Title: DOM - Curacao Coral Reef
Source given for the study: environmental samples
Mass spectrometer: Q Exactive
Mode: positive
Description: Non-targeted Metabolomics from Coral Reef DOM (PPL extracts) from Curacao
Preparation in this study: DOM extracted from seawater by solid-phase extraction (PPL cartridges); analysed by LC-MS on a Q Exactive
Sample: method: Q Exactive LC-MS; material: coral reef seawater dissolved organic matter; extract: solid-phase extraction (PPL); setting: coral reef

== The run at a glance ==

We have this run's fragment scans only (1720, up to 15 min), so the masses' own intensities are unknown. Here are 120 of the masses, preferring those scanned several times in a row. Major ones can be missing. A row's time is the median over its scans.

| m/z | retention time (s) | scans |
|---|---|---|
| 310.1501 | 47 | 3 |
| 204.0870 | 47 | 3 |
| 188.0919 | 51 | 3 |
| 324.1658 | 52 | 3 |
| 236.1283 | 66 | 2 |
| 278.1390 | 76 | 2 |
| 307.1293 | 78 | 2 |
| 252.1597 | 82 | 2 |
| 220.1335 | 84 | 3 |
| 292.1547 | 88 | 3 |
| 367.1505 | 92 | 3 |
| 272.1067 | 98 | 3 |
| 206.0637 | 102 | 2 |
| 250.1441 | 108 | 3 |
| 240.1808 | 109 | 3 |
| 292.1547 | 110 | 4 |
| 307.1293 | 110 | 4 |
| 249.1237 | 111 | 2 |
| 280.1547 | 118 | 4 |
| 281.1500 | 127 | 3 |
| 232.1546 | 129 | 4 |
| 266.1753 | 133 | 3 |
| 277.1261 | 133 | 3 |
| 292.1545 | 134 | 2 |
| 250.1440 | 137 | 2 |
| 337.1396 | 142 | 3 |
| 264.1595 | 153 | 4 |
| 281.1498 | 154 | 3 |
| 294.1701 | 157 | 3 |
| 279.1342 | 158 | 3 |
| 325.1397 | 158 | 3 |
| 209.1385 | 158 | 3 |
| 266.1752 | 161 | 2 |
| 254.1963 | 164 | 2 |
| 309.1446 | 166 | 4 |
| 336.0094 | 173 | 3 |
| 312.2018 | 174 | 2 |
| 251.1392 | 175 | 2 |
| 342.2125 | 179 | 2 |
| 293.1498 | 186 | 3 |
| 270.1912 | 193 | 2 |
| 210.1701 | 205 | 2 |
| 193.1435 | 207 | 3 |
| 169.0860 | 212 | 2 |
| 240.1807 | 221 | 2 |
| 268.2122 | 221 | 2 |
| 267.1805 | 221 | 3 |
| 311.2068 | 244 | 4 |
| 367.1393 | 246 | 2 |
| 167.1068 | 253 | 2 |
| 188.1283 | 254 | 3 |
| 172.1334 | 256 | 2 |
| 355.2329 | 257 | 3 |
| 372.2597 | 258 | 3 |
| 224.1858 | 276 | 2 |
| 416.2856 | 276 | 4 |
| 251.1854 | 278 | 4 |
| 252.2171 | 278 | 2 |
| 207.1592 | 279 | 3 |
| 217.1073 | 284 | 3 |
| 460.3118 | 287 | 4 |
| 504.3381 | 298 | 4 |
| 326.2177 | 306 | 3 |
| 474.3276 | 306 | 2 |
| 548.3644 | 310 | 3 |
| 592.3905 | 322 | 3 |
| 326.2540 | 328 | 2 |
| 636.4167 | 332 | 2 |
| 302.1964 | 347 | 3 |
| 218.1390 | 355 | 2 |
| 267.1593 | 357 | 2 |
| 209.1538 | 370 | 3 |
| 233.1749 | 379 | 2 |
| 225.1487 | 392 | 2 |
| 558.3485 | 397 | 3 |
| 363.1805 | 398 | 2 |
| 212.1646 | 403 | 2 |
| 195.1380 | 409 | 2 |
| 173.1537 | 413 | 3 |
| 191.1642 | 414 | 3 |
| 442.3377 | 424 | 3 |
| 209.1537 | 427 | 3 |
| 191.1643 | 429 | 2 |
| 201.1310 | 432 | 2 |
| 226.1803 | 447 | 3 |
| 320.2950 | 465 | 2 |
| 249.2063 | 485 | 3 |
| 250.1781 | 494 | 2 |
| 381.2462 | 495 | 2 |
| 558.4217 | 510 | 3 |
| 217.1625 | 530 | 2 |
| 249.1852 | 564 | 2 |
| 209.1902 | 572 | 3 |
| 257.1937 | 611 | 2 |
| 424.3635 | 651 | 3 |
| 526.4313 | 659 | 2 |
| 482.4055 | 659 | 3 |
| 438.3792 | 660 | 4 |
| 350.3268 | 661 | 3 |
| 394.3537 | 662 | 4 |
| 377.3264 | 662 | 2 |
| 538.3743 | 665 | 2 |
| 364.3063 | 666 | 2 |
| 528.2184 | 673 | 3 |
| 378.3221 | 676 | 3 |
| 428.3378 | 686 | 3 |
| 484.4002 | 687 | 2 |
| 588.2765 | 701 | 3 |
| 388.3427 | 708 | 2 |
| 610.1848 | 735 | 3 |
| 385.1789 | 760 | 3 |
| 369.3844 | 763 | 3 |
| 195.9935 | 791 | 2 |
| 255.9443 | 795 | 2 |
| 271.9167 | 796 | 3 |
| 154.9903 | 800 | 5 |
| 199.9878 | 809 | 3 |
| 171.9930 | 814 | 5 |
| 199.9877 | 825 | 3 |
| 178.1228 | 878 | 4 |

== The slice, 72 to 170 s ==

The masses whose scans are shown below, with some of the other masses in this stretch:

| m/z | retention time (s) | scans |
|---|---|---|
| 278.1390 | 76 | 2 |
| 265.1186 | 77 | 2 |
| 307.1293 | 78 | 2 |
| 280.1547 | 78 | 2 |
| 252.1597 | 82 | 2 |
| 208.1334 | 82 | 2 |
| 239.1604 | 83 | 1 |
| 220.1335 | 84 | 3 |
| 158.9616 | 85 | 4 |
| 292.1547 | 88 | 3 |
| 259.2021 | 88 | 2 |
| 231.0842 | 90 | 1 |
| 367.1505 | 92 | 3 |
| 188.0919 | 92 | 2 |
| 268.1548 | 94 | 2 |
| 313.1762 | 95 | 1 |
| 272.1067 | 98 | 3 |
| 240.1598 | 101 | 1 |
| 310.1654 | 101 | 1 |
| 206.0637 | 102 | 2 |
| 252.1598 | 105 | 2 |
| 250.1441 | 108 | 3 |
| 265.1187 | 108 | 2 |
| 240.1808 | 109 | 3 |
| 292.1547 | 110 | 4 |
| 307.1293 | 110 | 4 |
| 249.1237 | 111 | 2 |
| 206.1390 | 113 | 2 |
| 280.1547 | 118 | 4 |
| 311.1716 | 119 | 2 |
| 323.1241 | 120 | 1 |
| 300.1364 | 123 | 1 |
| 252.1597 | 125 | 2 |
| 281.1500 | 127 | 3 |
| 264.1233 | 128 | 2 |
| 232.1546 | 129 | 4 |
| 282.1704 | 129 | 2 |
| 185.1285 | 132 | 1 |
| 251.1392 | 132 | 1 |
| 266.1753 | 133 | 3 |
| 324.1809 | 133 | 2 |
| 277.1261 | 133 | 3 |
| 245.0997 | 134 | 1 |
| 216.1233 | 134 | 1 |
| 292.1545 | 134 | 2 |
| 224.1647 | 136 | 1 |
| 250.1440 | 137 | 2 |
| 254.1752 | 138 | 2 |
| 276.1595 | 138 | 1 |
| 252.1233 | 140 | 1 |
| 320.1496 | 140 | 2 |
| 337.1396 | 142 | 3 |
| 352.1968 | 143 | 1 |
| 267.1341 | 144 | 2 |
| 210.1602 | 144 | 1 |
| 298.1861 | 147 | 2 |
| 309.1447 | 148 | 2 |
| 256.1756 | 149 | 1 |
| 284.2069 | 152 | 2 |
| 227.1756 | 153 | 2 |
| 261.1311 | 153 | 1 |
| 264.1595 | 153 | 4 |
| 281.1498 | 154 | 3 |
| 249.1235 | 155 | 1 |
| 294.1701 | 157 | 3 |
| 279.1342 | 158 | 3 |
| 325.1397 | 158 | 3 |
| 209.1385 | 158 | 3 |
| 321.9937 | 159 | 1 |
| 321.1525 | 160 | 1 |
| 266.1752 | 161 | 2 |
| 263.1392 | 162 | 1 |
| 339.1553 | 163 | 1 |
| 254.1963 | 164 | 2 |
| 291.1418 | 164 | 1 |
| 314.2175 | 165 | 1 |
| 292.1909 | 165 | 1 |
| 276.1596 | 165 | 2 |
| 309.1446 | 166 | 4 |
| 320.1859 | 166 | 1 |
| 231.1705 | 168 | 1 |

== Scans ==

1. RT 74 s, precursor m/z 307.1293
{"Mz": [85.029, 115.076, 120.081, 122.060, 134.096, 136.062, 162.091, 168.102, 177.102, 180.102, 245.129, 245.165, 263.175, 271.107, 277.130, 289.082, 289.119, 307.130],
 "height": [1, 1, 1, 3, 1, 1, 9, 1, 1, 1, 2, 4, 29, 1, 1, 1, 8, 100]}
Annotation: Best ion formula, uncertain: C15H19N2O5+. This scan alone may not settle the call.

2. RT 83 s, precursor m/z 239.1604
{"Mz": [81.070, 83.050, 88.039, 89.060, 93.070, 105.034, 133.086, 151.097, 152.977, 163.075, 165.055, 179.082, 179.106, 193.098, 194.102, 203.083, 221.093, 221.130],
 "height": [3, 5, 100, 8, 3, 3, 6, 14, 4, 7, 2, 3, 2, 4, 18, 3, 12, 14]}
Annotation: Precursor loses C2H7N to 194.102. Low-mass fragments fit 151.097 C6H15O4+, 133.086 C6H13O3+, 89.060 C4H9O2+. Formula candidates: C9H23N2O5+, score 0.27.

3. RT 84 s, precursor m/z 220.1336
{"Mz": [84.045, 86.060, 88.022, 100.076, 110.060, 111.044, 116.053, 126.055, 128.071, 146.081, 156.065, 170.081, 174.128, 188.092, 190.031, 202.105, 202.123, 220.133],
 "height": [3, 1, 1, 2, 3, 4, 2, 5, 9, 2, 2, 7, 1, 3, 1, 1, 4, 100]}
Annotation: C13H18NO2+; most likely C13H17NO2 as [M+H]+. No structure assigned. Confidence 0.78.
Peaks: 84.045: C4H6NO+ loss of C9H12O; 86.060: C4H8NO+ loss of C9H10O; 100.076: C5H10NO+ loss of C8H8O; 110.060: C6H8NO+ loss of C7H10O; 111.044: C6H7O2+ loss of C7H11N; 126.055: C6H8NO2+ loss of C7H10; 128.071: C6H10NO2+ loss of C7H8; 174.128: C12H16N+ loss of CH2O2; 202.123: C13H16NO+ loss of H2O; 220.133: precursor

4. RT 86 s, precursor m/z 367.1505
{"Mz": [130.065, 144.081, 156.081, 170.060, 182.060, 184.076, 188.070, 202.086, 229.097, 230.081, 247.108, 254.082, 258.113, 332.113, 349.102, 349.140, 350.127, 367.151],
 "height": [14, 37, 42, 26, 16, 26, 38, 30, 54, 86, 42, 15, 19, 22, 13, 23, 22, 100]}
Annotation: Precursor loses H2O to 349.140, H2O + NH3 to 332.113. Formula candidates: C17H23N2O7+, score 0.93. The first would be C17H22N2O7 as [M+H]+. Under C17H23N2O7+: fragment formulas: 349.140 C17H21N2O6+, 332.113 C17H18NO6+, 258.113 C15H16NO3+, 254.082 C15H12NO3+, 247.108 C13H15N2O3+, 230.081 C13H12NO3+, 229.097 C13H13N2O2+, 202.086 C12H12NO2+, 188.070 C11H10NO2+, 184.076 C12H10NO+, 182.060 C12H8NO+, 170.060 C11H8NO+, 156.081 C11H10N+, 144.081 C10H10N+, 130.065 C9H8N+.

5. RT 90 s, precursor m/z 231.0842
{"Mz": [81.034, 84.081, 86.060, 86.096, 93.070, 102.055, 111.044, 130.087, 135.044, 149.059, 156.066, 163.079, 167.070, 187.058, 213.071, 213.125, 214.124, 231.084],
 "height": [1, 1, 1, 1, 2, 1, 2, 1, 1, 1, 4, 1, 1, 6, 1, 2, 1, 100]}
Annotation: Low-mass fragments fit 156.066 C7H10NO3+, 102.055 C4H8NO2+, 93.070 C7H9+, 86.060 C4H8NO+, 84.081 C5H10N+, 81.034 C5H5O+.

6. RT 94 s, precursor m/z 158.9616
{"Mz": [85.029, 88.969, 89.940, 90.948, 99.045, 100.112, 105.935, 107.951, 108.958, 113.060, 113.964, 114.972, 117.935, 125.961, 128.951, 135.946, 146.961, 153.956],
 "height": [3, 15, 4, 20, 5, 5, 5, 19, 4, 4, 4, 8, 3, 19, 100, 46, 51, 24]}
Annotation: Reads as salt cluster ion. Confidence 0.80.

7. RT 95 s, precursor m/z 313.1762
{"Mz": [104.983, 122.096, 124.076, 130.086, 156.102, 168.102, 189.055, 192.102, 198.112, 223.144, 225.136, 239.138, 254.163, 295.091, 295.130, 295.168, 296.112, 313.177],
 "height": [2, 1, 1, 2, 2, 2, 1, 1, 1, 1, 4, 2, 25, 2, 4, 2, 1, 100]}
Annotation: Best ion formula, uncertain: C15H25N2O5+. Confidence 0.75.
Peaks: 122.096: C8H12N+ loss of C7H13NO5; 124.076: C7H10NO+ loss of C8H15NO4; 130.086: C6H12NO2+ loss of C9H13NO3; 156.102: C8H14NO2+ loss of C7H11NO3; 168.102: C9H14NO2+ loss of C6H11NO3; 192.102: C11H14NO2+ loss of C4H11NO3; 198.112: C10H16NO3+ loss of C5H9NO2; 223.144: C12H19N2O2+ loss of C3H6O3; 225.136: C12H19NO3+•; 254.163: C13H22N2O3+•; 313.177: precursor

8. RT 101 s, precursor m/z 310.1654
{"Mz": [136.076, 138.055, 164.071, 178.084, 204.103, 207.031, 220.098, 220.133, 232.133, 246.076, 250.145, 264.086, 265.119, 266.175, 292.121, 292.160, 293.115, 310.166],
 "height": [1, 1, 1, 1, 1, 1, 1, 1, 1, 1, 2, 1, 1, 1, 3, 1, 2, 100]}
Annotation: The ion is C16H24NO5+. Another ion of the same compound would help confirm this.

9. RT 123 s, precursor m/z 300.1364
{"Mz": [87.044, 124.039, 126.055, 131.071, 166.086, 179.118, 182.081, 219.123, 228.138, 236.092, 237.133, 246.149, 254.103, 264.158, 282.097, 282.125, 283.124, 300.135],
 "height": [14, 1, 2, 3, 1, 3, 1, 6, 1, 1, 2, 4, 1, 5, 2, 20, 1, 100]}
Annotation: Precursor loses H2O to 282.125. Low-mass fragments fit 131.071 C6H11O3+, 126.055 C6H8NO2+, 124.039 C6H6NO2+, 87.044 C4H7O2+. Formula candidates: C14H23NO4P+, score 0.71; C15H23ClNO3+, score 0.26. The first would be C14H22NO4P as [M+H]+.

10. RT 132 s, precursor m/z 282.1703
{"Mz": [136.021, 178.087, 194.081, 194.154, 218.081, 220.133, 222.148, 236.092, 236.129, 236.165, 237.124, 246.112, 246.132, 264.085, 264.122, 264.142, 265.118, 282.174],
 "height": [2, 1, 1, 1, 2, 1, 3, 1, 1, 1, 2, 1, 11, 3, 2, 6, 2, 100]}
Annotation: Precursor loses CH2O2 to 236.165, C2H4O2 to 222.148.

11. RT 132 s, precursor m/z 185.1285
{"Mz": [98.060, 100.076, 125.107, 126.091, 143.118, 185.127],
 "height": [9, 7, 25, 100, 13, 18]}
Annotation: Likely N-[3-(2-oxopyrrolidin-1-yl)propyl]acetamide, CC(=O)NCCCN1CCCC1=O (C9H16N2O2, [M+H]+). Confidence 0.76. Likely class: Pyrrolidines.
Peaks: 98.060: C5H8NO+ loss of C4H9NO; 100.076: C5H10NO+ loss of C4H7NO; 125.107: C7H13N2+ loss of C2H4O2; 126.091: C7H12NO+ (piece *CCCN1CCCC1=O); 143.118: C7H15N2O+ loss of C2H2O; 185.127: precursor
Possible structures for C9H16N2O2 [M+H]+ (probability): N-[3-(2-oxopyrrolidin-1-yl)propyl]acetamide, CC(=O)NCCCN1CCCC1=O: 76%; other: 24%

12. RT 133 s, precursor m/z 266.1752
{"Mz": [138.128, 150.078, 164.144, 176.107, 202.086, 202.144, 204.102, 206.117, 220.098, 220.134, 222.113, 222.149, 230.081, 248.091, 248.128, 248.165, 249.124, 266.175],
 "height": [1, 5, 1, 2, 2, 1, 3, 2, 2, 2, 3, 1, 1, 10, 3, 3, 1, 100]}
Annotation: Best ion formula, uncertain: C15H24NO3+.

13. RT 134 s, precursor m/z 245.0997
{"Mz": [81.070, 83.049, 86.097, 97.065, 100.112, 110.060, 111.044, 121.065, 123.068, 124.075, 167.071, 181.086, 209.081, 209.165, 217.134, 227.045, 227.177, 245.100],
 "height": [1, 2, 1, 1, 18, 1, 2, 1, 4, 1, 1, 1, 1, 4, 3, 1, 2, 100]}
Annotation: Best ion formula, uncertain: C9H18NaO6+. Another ion of the same compound would help confirm this.

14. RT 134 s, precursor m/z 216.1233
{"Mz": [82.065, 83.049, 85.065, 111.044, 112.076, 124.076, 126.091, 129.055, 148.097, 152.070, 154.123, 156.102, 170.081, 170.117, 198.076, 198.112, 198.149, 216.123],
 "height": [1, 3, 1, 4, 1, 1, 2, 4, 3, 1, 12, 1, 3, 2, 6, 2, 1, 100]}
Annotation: C10H18NO4+; most likely C10H17NO4 as [M+H]+. No structure assigned. Confidence 0.83.
Peaks: 82.065: C5H8N+ loss of C5H10O4; 83.049: C5H7O+ loss of C5H11NO3; 85.065: C5H9O+ loss of C5H9NO3; 111.044: C6H7O2+ loss of C4H11NO2; 112.076: C6H10NO+ loss of C4H8O3; 124.076: C7H10NO+ loss of C3H8O3; 126.091: C7H12NO+ loss of C3H6O3; 129.055: C6H9O3+ loss of C4H9NO; 148.097: C6H14NO3+ loss of C4H4O; 152.070: C8H10NO2+; 154.123: C9H16NO+ loss of CH2O3; 156.102: C8H14NO2+ loss of C2H4O2; 170.081: C8H12NO3+ loss of C2H6O; 170.117: C9H16NO2+ loss of CH2O2; 198.112: C10H16NO3+ loss of H2O; 216.123: precursor

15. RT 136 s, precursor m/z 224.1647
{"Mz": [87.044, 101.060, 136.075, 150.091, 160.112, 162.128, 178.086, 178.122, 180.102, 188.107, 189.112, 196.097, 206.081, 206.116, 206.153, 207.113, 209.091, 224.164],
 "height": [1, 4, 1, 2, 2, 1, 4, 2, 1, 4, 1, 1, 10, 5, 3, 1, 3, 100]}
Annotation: The ion is C13H22NO2+. This scan alone may not settle the call.

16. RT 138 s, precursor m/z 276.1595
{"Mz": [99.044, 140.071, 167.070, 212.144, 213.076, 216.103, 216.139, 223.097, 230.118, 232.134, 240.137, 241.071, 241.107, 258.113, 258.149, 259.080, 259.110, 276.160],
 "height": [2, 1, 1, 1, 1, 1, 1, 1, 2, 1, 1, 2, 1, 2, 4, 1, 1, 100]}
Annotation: C16H22NO3+; most likely C16H21NO3 as [M+H]+. No structure assigned. Confidence 0.80.
Peaks: 99.044: C5H7O2+ loss of C11H15NO; 140.071: C7H10NO2+ loss of C9H12O; 167.070: C9H11O3+ loss of C7H11N; 212.144: C15H18N+ loss of CH2O2 + H2O; 230.118: C14H16NO2+ loss of C2H6O; 232.134: C14H18NO2+ loss of C2H4O; 258.149: C16H20NO2+ loss of H2O; 276.160: precursor
Possible structures for C16H21NO3 [M+H]+ (probability): Annotine, CC12CC34C5CCCN3CC=CC4(O)C1CC5OC2=O: 14%; CCc1cc(C(=O)O)c2c(c1)c(C)c(C)n2CCCO: 5%; other: 81%

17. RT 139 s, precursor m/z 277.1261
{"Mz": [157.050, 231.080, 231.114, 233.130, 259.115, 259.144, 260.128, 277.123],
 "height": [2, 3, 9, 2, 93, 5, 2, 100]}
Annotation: Precursor loses H2O to 259.115. Formula candidates: C16H21O2S+, score 0.62. The first would be C16H20O2S as [M+H]+.

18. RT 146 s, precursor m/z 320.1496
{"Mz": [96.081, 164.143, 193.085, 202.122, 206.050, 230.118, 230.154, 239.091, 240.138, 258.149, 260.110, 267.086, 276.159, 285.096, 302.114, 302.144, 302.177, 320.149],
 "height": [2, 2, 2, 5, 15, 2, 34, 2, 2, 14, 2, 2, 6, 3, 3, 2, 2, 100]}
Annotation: C17H22NO5+; most likely C17H21NO5 as [M+H]+. No structure assigned. Confidence 0.85.
Peaks: 96.081: C6H10N+; 164.143: C11H18N+ loss of C6H4O5; 193.085: C11H13O3+ loss of C6H9NO2; 202.122: C13H16NO+ loss of C4H6O4; 230.118: C14H16NO2+ loss of C3H6O3; 230.154: C15H20NO+ loss of C2H2O4; 239.091: C12H15O5+ loss of C5H7N; 240.138: C16H18NO+ loss of CH4O4; 258.149: C16H20NO2+ loss of CH2O3; 276.159: C16H22NO3+ loss of CO2; 320.149: precursor

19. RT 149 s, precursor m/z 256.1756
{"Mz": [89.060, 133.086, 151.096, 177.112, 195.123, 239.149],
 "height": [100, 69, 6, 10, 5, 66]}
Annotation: pentaethylene glycol, OCCOCCOCCOCCOCCO; C10H22O6, [M+NH4]+. No standard was run. Confidence 0.91. Likely class: Organooxygen compounds.
Peaks: 89.060: C4H9O2+ (piece *CCOCCO); 133.086: C6H13O3+ (piece *CCOCCOCCO); 151.096: C6H15O4+ (piece *OCCOCCOCCO); 177.112: C8H17O4+ (piece *CCOCCOCCOCCO); 195.123: C8H19O5+ (piece *OCCOCCOCCOCCO); 239.149: C10H23O6+ loss of NH3
Possible structures for C10H22O6 [M+NH4]+ (probability): pentaethylene glycol, OCCOCCOCCOCCOCCO: 91%; other: 9%

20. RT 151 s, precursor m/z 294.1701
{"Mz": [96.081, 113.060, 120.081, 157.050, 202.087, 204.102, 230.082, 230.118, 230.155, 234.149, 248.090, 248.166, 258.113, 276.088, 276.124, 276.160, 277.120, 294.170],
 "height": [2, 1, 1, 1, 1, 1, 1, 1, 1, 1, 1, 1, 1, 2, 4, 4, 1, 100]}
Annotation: Best ion formula, uncertain: C16H24NO4+. Confidence 0.66.
Peaks: 96.081: C6H10N+ loss of C10H14O4; 113.060: C6H9O2+ loss of C10H15NO2; 120.081: C8H10N+ loss of C8H14O4; 157.050: C7H9O4+ loss of C9H15N; 204.102: C12H14NO2+ loss of C4H10O2; 230.118: C14H16NO2+; 234.149: C14H20NO2+ loss of C2H4O2; 276.160: C16H22NO3+ loss of H2O; 294.170: precursor

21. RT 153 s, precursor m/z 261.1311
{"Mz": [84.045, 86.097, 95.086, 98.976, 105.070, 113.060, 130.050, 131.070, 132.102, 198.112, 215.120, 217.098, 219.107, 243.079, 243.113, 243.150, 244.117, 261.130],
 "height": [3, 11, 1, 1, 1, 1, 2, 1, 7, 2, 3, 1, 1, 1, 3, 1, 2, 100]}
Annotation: Elutes with scan 19, and together they fit one molecule, C10H22O6, as [M+NH4]+ there and [M+Na]+ here. Going by this scan only: Low-mass fragments fit 132.102 C6H14NO2+, 105.070 C8H9+, 95.086 C7H11+, 86.097 C5H12N+, 84.045 C4H6NO+.

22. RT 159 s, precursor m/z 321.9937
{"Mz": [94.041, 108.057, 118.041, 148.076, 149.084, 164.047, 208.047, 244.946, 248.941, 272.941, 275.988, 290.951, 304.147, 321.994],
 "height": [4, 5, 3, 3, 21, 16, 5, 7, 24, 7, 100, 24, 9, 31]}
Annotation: Precursor loses CH5N to 290.951, CH2O2 to 275.988. Formula candidates: C14H9ClNO4S+, score 0.16.

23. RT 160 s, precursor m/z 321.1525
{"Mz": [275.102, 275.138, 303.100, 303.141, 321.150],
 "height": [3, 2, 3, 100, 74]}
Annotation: Precursor loses H2O to 303.141. Formula candidates: C18H25O3S+, score 0.09.

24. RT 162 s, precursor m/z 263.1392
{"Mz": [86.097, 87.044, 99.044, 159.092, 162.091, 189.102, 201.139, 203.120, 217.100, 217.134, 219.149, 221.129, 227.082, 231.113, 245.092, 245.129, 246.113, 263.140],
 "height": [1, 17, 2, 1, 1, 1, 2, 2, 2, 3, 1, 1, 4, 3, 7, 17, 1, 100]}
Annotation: The ion is C14H19N2O3+. Possibly formed in the source. Confidence 0.99.
Peaks: 86.097: C5H12N+ loss of C9H7NO3; 87.044: C4H7O2+ loss of C10H12N2O; 99.044: C5H7O2+ loss of C9H12N2O; 159.092: C10H11N2+ loss of C4H8O3; 162.091: C10H12NO+ loss of C4H7NO2; 189.102: C11H13N2O+ loss of C3H6O2; 201.139: C13H17N2+ loss of CH2O3; 217.134: C13H17N2O+ loss of CH2O2; 219.149: C13H19N2O+ loss of CO2; 221.129: C12H17N2O2+ loss of C2H2O; 231.113: C13H15N2O2+ loss of CH4O; 245.129: C14H17N2O2+ loss of H2O; 246.113: C14H16NO3+ loss of NH3; 263.140: precursor

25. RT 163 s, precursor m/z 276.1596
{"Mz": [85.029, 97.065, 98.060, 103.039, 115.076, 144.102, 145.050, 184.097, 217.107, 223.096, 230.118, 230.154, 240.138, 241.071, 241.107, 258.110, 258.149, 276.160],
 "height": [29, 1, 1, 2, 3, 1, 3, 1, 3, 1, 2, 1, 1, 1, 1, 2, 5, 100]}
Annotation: The ion is C16H22NO3+. Confidence 1.00.
Peaks: 85.029: C4H5O2+ loss of C12H17NO; 97.065: C6H9O+ loss of C10H13NO2; 98.060: C5H8NO+ loss of C11H14O2; 103.039: C4H7O3+ loss of C12H15N; 115.076: C6H11O2+ loss of C10H11NO; 144.102: C7H14NO2+ loss of C9H8O; 184.097: C9H14NO3+ loss of C7H8; 230.118: C14H16NO2+ loss of C2H6O; 230.154: C15H20NO+ loss of CH2O2; 240.138: C16H18NO+ loss of 2 H2O; 258.149: C16H20NO2+ loss of H2O; 276.160: precursor

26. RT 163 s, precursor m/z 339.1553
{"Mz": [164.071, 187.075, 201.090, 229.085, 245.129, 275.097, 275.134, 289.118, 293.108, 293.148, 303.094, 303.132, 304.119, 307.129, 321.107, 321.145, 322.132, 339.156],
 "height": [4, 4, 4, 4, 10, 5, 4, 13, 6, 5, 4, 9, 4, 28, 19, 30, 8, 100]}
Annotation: The ion is C16H23N2O6+. Confidence 0.94.
Peaks: 164.071: C9H10NO2+ loss of C7H13NO4; 187.075: C12H11O2+ loss of C4H12N2O4; 245.129: C14H17N2O2+ loss of C2H6O4; 289.118: C15H17N2O4+; 307.129: C15H19N2O5+ loss of CH4O; 321.145: C16H21N2O5+ loss of H2O; 339.156: precursor
Possible structures for C16H22N2O6 [M+H]+ (probability): Pyriferine b, C=C1CCC(OC)C(=O)C1=C(O)C1(C)NC(=O)CCC(N)C(=O)O1: 13%; other: 87%

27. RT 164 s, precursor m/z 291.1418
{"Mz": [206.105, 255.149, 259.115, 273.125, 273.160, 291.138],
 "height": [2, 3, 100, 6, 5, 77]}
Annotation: Precursor loses CH4O to 259.115. Formula candidates: C17H23O2S+, score 0.32.

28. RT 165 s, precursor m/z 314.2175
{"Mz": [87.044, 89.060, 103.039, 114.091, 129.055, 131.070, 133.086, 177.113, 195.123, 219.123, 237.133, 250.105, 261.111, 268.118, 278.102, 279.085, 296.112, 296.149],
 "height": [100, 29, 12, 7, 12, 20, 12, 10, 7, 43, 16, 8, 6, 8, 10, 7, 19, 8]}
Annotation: Best ion formula, uncertain: C13H32NO7+. The call may need more than this one scan. Confidence 0.68.
Peaks: 87.044: C4H7O2+; 89.060: C4H9O2+; 103.039: C4H7O3+; 129.055: C6H9O3+; 131.070: C6H11O3+; 133.086: C6H13O3+; 195.123: C8H19O5+ loss of C5H13NO2; 219.123: C10H19O5+; 237.133: C10H21O6+
Possible structures for C13H28O7 [M+NH4]+ (probability): hexaethylene glycol monomethyl ether, COCCOCCOCCOCCOCCOCCO: 21%; OCCCOCCOCCOCCOCCOCCO: 4%; other: 75%

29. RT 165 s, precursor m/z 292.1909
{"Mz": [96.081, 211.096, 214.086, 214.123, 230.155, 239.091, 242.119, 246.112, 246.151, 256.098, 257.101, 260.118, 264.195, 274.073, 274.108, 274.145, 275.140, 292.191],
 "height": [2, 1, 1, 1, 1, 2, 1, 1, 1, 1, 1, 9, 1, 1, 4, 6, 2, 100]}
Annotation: Precursor loses CO to 264.195. Low-mass fragments fit 96.081 C6H10N+.

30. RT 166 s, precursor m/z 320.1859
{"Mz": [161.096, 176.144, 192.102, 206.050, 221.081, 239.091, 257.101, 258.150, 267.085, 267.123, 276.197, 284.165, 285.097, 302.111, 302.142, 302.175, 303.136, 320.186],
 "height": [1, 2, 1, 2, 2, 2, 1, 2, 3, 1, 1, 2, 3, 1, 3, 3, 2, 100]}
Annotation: Best ion formula, uncertain: C18H26NO4+. This scan alone may not settle the call. Confidence 0.74.
Peaks: 161.096: C11H13O+ loss of C7H13NO3; 176.144: C12H18N+ loss of C6H8O4; 192.102: C11H14NO2+ loss of C7H12O2; 221.081: C12H13O4+ loss of C6H13N; 258.150: C16H20NO2+ loss of C2H6O2; 284.165: C18H22NO2+ loss of 2 H2O; 302.175: C18H24NO3+ loss of H2O; 320.186: precursor

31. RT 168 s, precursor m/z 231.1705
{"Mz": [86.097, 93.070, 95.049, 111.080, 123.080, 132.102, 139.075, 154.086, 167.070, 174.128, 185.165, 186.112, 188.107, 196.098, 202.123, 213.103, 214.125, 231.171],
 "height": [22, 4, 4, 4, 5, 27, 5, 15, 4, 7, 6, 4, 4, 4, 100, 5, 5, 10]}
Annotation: C11H23N2O3+; most likely C11H22N2O3 as [M+H]+. No structure assigned.

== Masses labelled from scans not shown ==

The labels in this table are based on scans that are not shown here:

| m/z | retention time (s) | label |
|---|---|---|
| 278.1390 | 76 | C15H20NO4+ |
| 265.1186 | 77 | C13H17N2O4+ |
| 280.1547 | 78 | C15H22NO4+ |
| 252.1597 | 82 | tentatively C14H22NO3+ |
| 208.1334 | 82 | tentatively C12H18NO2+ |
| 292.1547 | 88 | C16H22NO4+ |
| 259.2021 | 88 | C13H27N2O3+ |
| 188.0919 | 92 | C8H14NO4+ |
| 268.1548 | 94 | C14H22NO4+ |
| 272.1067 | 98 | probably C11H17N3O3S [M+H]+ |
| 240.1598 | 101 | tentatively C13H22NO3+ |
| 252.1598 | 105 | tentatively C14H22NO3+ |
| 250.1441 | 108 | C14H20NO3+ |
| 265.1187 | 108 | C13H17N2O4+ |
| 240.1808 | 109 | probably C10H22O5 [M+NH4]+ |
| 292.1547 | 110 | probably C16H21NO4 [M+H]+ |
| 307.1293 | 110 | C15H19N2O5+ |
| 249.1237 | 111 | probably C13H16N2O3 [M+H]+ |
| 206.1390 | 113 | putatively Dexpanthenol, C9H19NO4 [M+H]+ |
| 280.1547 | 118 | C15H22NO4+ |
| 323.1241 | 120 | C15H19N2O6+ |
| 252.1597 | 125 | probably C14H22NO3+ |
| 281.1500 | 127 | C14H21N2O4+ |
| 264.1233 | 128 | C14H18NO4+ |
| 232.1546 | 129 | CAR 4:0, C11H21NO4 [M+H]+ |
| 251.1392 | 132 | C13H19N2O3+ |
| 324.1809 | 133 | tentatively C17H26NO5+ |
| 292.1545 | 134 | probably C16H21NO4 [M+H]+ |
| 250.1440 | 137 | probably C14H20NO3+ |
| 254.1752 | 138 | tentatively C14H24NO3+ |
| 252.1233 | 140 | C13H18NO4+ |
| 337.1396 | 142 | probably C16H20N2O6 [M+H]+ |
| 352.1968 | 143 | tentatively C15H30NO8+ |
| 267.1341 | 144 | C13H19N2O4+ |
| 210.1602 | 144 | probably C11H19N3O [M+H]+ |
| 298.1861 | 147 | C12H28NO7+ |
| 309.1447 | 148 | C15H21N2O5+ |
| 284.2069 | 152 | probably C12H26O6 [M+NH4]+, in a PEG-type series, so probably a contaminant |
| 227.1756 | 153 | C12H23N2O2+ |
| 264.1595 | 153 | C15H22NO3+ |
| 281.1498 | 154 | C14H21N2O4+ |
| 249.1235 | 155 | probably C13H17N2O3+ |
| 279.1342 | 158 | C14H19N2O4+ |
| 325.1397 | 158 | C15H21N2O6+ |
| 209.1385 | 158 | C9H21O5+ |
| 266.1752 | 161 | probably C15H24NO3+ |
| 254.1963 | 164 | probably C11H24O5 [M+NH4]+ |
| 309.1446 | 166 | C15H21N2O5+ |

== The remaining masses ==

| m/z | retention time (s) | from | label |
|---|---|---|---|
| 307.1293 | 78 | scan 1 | tentatively C15H19N2O5+ |
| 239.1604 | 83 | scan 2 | unassigned |
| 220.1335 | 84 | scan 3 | probably C13H17NO2 [M+H]+ |
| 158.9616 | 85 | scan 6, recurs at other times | probably a salt cluster ion (perhaps background, or a peak's tail) |
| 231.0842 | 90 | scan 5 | unassigned |
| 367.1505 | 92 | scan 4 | unassigned |
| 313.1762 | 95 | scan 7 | tentatively C15H25N2O5+ |
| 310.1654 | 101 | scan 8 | probably C16H24NO5+ |
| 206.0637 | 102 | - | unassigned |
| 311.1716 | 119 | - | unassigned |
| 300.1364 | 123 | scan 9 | unassigned |
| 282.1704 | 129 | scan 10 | unassigned |
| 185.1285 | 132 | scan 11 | likely N-[3-(2-oxopyrrolidin-1-yl)propyl]acetamide, C9H16N2O2 [M+H]+ |
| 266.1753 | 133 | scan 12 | tentatively C15H24NO3+ |
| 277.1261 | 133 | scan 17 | unassigned |
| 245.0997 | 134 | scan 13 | tentatively C9H18NaO6+ |
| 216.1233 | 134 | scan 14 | probably C10H17NO4 [M+H]+ |
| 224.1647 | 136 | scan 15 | probably C13H22NO2+ |
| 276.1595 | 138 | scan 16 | probably C16H21NO3 [M+H]+ |
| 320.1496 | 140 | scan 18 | probably C17H21NO5 [M+H]+ |
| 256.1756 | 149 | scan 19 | pentaethylene glycol, C10H22O6 [M+NH4]+, usually a lab contaminant |
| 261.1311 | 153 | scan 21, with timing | probably [M+Na]+ of the molecule that gives 256.1756 (pentaethylene glycol), usually a lab contaminant |
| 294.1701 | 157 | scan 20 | tentatively C16H24NO4+ |
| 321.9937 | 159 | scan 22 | unassigned |
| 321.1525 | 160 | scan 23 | unassigned |
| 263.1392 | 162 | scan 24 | C14H19N2O3+ |
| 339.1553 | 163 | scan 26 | C16H23N2O6+ |
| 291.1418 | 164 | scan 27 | unassigned |
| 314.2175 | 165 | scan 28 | tentatively C13H32NO7+, in a PEG-type series, so probably a contaminant |
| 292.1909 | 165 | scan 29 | unassigned |
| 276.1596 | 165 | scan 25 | C16H22NO3+ |
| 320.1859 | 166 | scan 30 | tentatively C18H26NO4+ |
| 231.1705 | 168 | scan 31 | probably C11H22N2O3 [M+H]+ |

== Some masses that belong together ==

- At 149 s, 2 masses probably come from one molecule, pentaethylene glycol (C10H22O6), usually a lab contaminant: 256.1756 [M+NH4]+ and 261.1311 [M+Na]+.